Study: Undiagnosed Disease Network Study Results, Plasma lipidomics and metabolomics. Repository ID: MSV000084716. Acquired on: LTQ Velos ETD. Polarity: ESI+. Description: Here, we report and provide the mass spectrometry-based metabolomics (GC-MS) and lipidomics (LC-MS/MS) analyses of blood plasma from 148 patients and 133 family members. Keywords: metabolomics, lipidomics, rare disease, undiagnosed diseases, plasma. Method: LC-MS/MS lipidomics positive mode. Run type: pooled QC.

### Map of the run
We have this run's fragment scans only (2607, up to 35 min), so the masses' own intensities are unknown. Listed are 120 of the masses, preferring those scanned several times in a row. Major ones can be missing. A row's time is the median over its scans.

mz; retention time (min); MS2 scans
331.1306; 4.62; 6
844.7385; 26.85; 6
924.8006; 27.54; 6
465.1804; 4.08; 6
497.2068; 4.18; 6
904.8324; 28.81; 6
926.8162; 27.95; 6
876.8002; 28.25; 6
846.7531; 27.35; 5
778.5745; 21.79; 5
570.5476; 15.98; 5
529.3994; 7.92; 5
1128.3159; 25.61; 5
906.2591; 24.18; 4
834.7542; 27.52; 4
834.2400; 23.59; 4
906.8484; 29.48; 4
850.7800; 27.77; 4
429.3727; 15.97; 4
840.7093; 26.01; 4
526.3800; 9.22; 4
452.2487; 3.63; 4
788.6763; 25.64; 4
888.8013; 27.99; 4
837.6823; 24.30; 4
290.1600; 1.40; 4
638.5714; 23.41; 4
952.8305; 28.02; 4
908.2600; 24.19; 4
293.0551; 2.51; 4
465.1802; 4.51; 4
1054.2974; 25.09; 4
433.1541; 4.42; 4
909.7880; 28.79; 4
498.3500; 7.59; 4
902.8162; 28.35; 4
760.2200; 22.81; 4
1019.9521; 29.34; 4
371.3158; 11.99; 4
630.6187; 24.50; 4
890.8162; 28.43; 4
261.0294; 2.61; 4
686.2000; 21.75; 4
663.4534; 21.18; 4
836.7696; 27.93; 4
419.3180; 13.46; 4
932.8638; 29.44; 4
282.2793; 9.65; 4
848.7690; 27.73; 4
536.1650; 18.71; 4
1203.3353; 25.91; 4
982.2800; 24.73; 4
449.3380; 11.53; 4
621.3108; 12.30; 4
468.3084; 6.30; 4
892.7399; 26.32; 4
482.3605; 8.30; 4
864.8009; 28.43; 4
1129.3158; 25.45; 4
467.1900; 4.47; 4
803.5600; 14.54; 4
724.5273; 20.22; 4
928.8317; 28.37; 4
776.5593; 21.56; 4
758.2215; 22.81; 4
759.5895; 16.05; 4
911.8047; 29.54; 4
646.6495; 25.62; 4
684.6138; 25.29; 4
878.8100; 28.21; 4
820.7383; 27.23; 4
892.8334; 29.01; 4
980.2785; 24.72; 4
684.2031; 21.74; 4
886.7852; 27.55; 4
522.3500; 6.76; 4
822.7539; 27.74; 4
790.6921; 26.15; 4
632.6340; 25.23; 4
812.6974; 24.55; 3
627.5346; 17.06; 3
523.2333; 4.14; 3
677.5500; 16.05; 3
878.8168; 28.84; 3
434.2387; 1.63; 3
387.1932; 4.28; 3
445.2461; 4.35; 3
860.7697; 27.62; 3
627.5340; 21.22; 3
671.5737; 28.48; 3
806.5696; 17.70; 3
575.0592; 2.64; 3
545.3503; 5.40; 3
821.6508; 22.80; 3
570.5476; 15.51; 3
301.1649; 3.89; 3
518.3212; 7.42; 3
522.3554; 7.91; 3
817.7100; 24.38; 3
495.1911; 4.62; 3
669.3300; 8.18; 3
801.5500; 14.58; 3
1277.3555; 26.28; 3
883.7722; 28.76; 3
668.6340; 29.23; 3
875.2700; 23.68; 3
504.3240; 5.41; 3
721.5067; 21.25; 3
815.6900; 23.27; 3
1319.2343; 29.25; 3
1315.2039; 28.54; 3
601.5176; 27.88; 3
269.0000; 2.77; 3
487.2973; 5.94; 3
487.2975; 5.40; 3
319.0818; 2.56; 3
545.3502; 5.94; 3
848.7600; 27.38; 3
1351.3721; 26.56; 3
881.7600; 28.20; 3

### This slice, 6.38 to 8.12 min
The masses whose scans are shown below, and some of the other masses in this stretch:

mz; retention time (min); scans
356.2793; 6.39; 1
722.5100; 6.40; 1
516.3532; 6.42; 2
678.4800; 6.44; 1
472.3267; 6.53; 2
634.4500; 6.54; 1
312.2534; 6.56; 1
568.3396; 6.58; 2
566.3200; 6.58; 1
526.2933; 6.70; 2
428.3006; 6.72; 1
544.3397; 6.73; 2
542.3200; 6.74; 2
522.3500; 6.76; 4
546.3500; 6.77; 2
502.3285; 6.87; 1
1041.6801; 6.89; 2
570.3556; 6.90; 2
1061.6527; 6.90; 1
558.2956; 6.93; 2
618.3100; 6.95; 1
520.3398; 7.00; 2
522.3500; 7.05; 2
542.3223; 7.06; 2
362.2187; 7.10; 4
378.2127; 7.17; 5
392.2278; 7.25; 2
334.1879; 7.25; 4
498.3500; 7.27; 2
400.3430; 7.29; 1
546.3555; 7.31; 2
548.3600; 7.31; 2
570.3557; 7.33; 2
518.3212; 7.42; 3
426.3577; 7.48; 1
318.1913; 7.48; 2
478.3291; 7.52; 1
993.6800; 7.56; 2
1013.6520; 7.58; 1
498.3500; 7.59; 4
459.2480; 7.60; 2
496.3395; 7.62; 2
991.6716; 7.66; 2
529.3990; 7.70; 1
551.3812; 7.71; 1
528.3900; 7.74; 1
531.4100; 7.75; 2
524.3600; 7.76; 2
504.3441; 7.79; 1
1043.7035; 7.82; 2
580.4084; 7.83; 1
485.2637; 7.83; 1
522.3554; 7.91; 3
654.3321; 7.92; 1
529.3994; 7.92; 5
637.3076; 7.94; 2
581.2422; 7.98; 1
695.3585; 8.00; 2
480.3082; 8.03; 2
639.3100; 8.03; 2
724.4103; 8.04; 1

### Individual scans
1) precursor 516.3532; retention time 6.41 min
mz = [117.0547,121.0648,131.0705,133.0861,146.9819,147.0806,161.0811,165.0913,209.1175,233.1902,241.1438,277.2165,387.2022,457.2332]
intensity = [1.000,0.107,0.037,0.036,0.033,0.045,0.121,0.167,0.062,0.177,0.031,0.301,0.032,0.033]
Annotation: C27H50NO8+; most likely C27H46O8 as [M+NH4]+. No structure assigned. (p = 0.99). Likely class: Benzene and substituted derivatives.
Candidates for C27H46O8 [M+NH4]+, with the chance of each:
COC(=O)COCCOCCOCCOCCOCCOc1ccc(C(C)(C)CC(C)(C)C)cc1 (in silico), p=23%
not listed, p=77%
Annotated peaks:
277.2165: C18H29O2+
233.1902: C16H25O+
209.1175: C12H17O3+
165.0913: C10H13O2+
161.0811: C7H13O4+
147.0806: C10H11O+
121.0648: C8H9O+
117.0547: C5H9O3+

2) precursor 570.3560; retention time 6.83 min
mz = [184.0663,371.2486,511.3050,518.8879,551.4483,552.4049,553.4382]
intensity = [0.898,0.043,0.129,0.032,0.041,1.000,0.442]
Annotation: Tentative composition C30H53NO7P+. This scan alone may not settle the call. Some main peaks are unassigned, so the spectrum may be mixed.

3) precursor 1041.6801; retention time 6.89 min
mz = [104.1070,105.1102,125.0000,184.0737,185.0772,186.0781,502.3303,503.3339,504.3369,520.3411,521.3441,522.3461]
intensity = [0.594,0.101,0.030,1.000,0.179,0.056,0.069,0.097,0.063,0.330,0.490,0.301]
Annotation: Tentative composition C52H101N2O14P2+. What was isolated is the M+2 isotope of that ion. (p = 0.77)

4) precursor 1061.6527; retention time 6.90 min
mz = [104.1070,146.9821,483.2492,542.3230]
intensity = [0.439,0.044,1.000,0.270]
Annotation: The ion is C52H100N2NaO14P2+. (p = 0.91). Likely class: Glycerophospholipids.
Annotated peaks:
146.9821: C2H5NaO4P+
104.1070: C5H14NO+

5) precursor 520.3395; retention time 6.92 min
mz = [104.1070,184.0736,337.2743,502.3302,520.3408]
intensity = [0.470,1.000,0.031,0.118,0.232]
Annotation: Lipid: LPC 18:2 (C26H50NO7P, [M+H]+).
Annotated peaks:
520.3408: C26H51NO7P+ (precursor)
502.3302: C26H49NO6P+
184.0736: C5H15NO4P+
104.1070: C5H14NO+

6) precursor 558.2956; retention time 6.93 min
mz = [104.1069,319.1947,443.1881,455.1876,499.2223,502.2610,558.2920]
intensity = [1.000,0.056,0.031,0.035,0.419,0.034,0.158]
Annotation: Appears at about the same time as scan 5, and together they fit one molecule, C26H50NO7P, as [M+H]+ there and [M+K]+ here. Probably LPC 18:2, C26H50NO7P, as [M+K]+. This ion alone may not settle the call. (p = 0.78).
Annotated peaks:
558.2920: C26H50KNO7P+ (precursor)
499.2223: C23H41KO7P+
104.1069: C5H14NO+

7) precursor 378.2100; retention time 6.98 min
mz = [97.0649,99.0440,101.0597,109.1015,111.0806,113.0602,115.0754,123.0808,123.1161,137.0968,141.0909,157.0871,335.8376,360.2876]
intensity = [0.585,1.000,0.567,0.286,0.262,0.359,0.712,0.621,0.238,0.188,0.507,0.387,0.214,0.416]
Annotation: Tentative composition C17H32NO8+. This scan alone may not settle the call. (p = 0.66).
Annotated peaks:
157.0871: C8H13O3+
141.0909: C8H13O2+
137.0968: C9H13O+
123.1161: C9H15+
123.0808: C8H11O+
115.0754: C6H11O2+
113.0602: C6H9O2+
111.0806: C7H11O+
109.1015: C8H13+
101.0597: C5H9O2+
99.0440: C5H7O2+
97.0649: C6H9O+

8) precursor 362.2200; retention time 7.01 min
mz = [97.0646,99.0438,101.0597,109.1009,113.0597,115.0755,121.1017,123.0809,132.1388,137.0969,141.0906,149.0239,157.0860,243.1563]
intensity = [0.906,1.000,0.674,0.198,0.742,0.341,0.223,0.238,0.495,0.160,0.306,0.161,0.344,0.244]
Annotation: Low-mass fragments fit 137.0969 C9H13O+, 132.1388 C7H18NO+, 123.0809 C8H11O+, 121.1017 C9H13+, 115.0755 C6H11O2+, 109.1009 C8H13+.

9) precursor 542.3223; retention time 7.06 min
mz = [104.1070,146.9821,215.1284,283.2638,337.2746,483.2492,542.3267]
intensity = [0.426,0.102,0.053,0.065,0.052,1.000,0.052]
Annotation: Comes out with scan 5, and together they fit one molecule, C26H50NO7P, as [M+H]+ there and [M+Na]+ here. So this ion is probably C26H50NNaO7P+.
Annotated peaks:
542.3267: C26H50NNaO7P+ (precursor)
483.2492: C23H41NaO7P+
337.2746: C21H37O3+
283.2638: C18H35O2+
215.1284: C11H19O4+
146.9821: C2H5NaO4P+
104.1070: C5H14NO+

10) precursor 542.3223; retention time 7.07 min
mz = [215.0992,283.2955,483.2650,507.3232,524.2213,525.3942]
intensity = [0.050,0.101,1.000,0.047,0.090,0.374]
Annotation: Elutes with scan 5, and together they fit one molecule, C26H50NO7P, as [M+H]+ there and [M+Na]+ here. That would make the ion C26H50NNaO7P+.

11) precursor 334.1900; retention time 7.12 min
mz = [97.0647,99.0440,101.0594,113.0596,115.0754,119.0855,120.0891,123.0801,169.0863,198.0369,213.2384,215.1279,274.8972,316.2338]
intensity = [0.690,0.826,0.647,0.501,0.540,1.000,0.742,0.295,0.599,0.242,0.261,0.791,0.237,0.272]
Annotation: Low-mass fragments fit 119.0855 C9H11+.

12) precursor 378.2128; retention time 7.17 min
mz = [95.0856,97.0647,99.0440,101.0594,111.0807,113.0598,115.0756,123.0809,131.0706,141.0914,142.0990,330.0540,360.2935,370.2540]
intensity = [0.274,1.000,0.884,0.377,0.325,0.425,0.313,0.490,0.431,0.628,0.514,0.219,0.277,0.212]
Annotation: Tentative composition C17H32NO8+. This scan alone may not settle the call. (p = 0.69).
Annotated peaks:
141.0914: C8H13O2+
131.0706: C6H11O3+
123.0809: C8H11O+
115.0756: C6H11O2+
113.0598: C6H9O2+
111.0807: C7H11O+
101.0594: C5H9O2+
99.0440: C5H7O2+
97.0647: C6H9O+
95.0856: C7H11+

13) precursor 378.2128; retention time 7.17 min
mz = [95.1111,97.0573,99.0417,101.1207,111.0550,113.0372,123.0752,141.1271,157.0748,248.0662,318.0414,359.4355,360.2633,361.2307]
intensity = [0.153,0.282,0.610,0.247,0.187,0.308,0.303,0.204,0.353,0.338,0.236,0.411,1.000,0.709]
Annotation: Tentative composition C17H32NO8+. This scan alone may not settle the call.

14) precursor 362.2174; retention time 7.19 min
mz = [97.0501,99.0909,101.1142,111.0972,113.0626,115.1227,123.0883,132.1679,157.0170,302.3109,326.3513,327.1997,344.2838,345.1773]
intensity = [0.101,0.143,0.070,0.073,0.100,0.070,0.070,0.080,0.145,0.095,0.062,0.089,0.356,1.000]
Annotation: The ion is C17H32NO7+. This scan alone may not settle the call.

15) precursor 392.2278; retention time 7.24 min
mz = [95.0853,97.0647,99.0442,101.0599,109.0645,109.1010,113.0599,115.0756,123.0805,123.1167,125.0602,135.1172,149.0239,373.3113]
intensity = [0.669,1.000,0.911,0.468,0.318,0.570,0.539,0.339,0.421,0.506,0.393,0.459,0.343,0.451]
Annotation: Tentative composition C18H34NO8+. (p = 0.83).
Annotated peaks:
149.0239: C8H5O3+
135.1172: C10H15+
125.0602: C7H9O2+
123.1167: C9H15+
123.0805: C8H11O+
115.0756: C6H11O2+
113.0599: C6H9O2+
109.1010: C8H13+
109.0645: C7H9O+
101.0599: C5H9O2+
99.0442: C5H7O2+
97.0647: C6H9O+
95.0853: C7H11+

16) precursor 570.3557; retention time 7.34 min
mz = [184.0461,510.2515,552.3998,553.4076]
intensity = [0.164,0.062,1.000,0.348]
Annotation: Tentative composition C30H53NO7P+. This scan alone may not settle the call. Some main peaks are unassigned, so the spectrum may be mixed.

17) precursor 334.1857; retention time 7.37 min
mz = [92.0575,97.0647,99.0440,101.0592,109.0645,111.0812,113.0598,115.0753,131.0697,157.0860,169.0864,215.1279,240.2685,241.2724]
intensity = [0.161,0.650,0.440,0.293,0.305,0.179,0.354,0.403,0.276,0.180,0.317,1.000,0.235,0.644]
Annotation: C15H28NO7+; most likely C15H24O7 as [M+NH4]+. No structure assigned. This scan alone may not settle the call. (p = 0.75).
Annotated peaks:
215.1279: C11H19O4+
169.0864: C9H13O3+
157.0860: C8H13O3+
131.0697: C6H11O3+
115.0753: C6H11O2+
113.0598: C6H9O2+
111.0812: C7H11O+
109.0645: C7H9O+
101.0592: C5H9O2+
99.0440: C5H7O2+
97.0647: C6H9O+

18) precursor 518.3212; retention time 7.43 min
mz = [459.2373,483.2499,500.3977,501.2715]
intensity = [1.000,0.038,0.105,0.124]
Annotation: The ion is C24H50NNaO7P+. This scan alone may not settle the call.

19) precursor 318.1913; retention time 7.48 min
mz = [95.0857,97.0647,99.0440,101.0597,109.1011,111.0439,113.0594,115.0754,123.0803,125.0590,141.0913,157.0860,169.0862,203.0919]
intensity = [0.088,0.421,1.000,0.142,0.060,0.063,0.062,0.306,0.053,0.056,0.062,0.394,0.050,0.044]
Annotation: C15H28NO6+; most likely C15H24O6 as [M+NH4]+. No structure assigned. (p = 0.87).
Candidates for C15H24O6 [M+NH4]+, with the chance of each:
CC=COC1C(C2COC(C)(C)O2)OC2OC(C)(C)OC21, p=11%
not listed, p=89%
Annotated peaks:
203.0919: C9H15O5+
169.0862: C9H13O3+
157.0860: C8H13O3+
141.0913: C8H13O2+
125.0590: C7H9O2+
123.0803: C8H11O+
115.0754: C6H11O2+
113.0594: C6H9O2+
111.0439: C6H7O2+
109.1011: C8H13+
101.0597: C5H9O2+
99.0440: C5H7O2+
97.0647: C6H9O+
95.0857: C7H11+

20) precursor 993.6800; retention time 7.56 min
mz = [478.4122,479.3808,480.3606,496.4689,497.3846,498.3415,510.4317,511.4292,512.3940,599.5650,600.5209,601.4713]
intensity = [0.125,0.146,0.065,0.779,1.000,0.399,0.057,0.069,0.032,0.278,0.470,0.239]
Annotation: Tentative composition C48H101N2O14P2+. What was isolated is the M+2 isotope of that ion. (p = 0.83)

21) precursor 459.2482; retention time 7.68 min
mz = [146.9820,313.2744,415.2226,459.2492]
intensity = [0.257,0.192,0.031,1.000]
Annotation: Tentatively C=COP(=O)(O)OCC(O)COC(=O)CCCCCCCCCCCCCCC or a related isomer (C21H41O7P, [M+Na]+). (p = 0.51). Likely class: Glycerophospholipids.
Candidates for C21H41O7P [M+Na]+, with the chance of each:
C=COP(=O)(O)OCC(O)COC(=O)CCCCCCCCCCCCCCC, p=25%
CCCCCCCCCCCCCCCC(=O)OCC(O)COP1(=O)OCCO1 (in silico), p=10%
not listed, p=65%
Annotated peaks:
459.2492: C21H41NaO7P+ (precursor)
415.2226: C19H37NaO6P+
313.2744: C19H37O3+
146.9820: C2H5NaO4P+

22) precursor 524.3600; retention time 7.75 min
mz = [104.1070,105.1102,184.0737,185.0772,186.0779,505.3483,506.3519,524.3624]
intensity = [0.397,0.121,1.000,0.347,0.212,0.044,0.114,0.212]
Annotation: Tentative composition C26H53NO7P+. What was isolated is the M+2 isotope of that ion. (p = 0.80)

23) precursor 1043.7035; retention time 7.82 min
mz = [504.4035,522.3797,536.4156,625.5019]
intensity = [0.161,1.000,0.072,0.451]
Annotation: The ion is C52H105N2O14P2+. This scan alone may not settle the call. Some main peaks are unassigned, so the spectrum may be mixed.

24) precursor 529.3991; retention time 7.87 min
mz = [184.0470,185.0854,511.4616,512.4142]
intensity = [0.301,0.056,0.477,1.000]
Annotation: Tentative composition C32H53N2O4+. This scan alone may not settle the call. Some main peaks are unassigned, so the spectrum may be mixed.

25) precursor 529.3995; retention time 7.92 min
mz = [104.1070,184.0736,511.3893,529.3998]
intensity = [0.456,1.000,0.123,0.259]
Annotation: Formula candidates: C32H53N2O4+, score 0.83; C25H58N2O7P+, score 0.15. If right, neutral C32H52N2O4, [M+H]+. If C32H53N2O4+: fragments: 511.3893 C32H51N2O3+, 104.1070 C5H14NO+. Losses from the precursor: H2O to 511.3893.

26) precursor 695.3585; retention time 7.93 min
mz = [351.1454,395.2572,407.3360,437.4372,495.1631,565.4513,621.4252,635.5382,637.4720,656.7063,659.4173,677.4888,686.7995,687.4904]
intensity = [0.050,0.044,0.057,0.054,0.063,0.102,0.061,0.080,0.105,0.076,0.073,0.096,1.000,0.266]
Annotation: Tentative composition C35H57N2O8P2+. This ion alone may not settle the call. Some main peaks are unassigned, so the spectrum may be mixed.

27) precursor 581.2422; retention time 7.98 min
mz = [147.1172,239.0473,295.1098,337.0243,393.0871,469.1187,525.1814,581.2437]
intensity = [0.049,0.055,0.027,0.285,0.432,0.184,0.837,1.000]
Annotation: Formula candidates: C29H43O8P2+, score 0.17; C23H42NaO15+, score 0.11. Losses from the precursor: C4H8 to 525.1814. Low-mass fragments fit 147.1172 C11H15+.

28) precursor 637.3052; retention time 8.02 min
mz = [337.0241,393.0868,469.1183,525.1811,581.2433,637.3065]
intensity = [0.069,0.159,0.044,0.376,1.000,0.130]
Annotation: Tentative composition C33H51O8P2+. This ion alone may not settle the call. (p = 0.67).
Annotated peaks:
637.3065: C33H51O8P2+ (precursor)
581.2433: C29H43O8P2+
525.1811: C25H35O8P2+
469.1183: C21H27O8P2+
393.0868: C15H23O8P2+
337.0241: C11H15O8P2+

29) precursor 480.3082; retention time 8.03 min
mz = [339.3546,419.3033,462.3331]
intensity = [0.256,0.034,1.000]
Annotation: Tentative composition C23H47NO7P+. This scan alone may not settle the call. Some main peaks are unassigned, so the spectrum may be mixed.

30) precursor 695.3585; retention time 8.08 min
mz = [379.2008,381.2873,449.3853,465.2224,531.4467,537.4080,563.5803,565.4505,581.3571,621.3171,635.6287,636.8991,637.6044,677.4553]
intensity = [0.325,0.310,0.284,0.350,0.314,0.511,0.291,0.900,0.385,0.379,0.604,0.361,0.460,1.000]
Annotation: Tentative composition C35H57N2O8P2+. This ion alone may not settle the call.

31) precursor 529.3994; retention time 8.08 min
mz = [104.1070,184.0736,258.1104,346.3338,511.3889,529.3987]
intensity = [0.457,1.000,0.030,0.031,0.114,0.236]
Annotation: Formula candidates: C25H58N2O7P+, score 0.17. Losses from the precursor: H2O to 511.3889. Low-mass fragments fit 104.1070 C5H14NO+.

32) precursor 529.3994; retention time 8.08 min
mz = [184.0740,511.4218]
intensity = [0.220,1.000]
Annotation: Tentative composition C32H53N2O4+. Some main peaks are unassigned, so the spectrum may be mixed.

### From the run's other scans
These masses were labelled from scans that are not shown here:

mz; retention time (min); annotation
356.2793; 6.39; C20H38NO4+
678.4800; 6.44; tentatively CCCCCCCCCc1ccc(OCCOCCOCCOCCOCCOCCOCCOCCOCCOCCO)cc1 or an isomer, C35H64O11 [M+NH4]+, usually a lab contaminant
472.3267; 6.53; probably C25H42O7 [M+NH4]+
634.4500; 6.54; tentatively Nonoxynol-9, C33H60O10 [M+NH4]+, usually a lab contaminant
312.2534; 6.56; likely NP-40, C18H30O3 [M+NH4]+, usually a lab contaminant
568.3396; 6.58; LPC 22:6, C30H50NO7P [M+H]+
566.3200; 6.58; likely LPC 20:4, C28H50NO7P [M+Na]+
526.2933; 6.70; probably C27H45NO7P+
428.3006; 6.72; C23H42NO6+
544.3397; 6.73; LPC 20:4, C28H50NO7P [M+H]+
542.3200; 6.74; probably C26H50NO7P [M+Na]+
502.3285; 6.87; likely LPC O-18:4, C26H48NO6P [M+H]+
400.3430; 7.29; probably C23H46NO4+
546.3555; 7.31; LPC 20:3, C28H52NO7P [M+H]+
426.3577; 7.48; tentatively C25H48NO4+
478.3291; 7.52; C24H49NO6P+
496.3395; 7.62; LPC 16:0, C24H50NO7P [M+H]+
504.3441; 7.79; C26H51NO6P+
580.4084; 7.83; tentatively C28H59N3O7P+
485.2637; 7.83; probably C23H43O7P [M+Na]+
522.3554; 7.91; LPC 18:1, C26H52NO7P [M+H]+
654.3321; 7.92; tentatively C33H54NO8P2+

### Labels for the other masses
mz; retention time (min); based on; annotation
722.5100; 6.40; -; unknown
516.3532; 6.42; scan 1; probably C27H46O8 [M+NH4]+
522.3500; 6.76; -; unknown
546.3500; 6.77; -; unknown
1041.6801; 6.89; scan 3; perhaps an isotope peak of C52H101N2O14P2+
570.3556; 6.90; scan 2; tentatively C30H53NO7P+ (the spectrum may be mixed)
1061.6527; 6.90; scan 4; C52H100N2NaO14P2+
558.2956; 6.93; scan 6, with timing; probably [M+K]+ of the molecule that gives 520.3398 (LPC 18:2)
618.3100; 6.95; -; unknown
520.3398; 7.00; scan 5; LPC 18:2, C26H50NO7P [M+H]+
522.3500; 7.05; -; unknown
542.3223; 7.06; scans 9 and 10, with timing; probably [M+Na]+ of the molecule that gives 520.3398 (LPC 18:2)
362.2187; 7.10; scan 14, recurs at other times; probably C17H32NO7+ (perhaps background, or a peak's tail)
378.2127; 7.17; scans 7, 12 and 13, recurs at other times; tentatively C17H32NO8+ (perhaps background, or a peak's tail)
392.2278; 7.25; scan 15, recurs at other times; tentatively C18H34NO8+ (perhaps background, or a peak's tail)
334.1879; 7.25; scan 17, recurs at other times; probably C15H24O7 [M+NH4]+ (perhaps background, or a peak's tail)
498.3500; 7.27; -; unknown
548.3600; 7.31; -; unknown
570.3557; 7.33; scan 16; tentatively C30H53NO7P+ (the spectrum may be mixed)
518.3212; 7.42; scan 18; probably C24H50NNaO7P+
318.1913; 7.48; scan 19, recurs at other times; probably C15H24O6 [M+NH4]+ (perhaps background, or a peak's tail)
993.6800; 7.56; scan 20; perhaps an isotope peak of C48H101N2O14P2+
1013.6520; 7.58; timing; probably [2M+Na]+ of the molecule that gives 496.3395 (LPC 16:0)
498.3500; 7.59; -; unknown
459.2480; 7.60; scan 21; tentatively C=COP(=O)(O)OCC(O)COC(=O)CCCCCCCCCCCCCCC or an isomer, C21H41O7P [M+Na]+
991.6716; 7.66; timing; probably [2M+H]+ of the molecule that gives 496.3395 (LPC 16:0)
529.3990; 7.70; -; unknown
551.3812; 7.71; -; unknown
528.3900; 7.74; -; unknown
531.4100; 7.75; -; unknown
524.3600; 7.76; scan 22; perhaps an isotope peak of C26H53NO7P+
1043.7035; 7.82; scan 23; probably C52H105N2O14P2+ (the spectrum may be mixed)
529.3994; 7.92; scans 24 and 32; tentatively C32H53N2O4+ (the spectrum may be mixed)
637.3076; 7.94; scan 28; tentatively C33H51O8P2+
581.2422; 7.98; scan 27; unknown
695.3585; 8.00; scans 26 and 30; tentatively C35H57N2O8P2+ (the spectrum may be mixed)
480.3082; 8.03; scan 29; tentatively C23H47NO7P+ (the spectrum may be mixed)
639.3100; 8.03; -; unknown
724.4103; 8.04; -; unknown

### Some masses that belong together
- At 7.00 min, 3 masses probably come from one molecule, LPC 18:2 (C26H50NO7P): 520.3398 [M+H]+, 542.3223 [M+Na]+ and 558.2956 [M+K]+.
- At 7.62 min, 3 masses probably come from one molecule, LPC 16:0 (C24H50NO7P): 496.3395 [M+H]+, 991.6716 [2M+H]+ and 1013.6520 [2M+Na]+.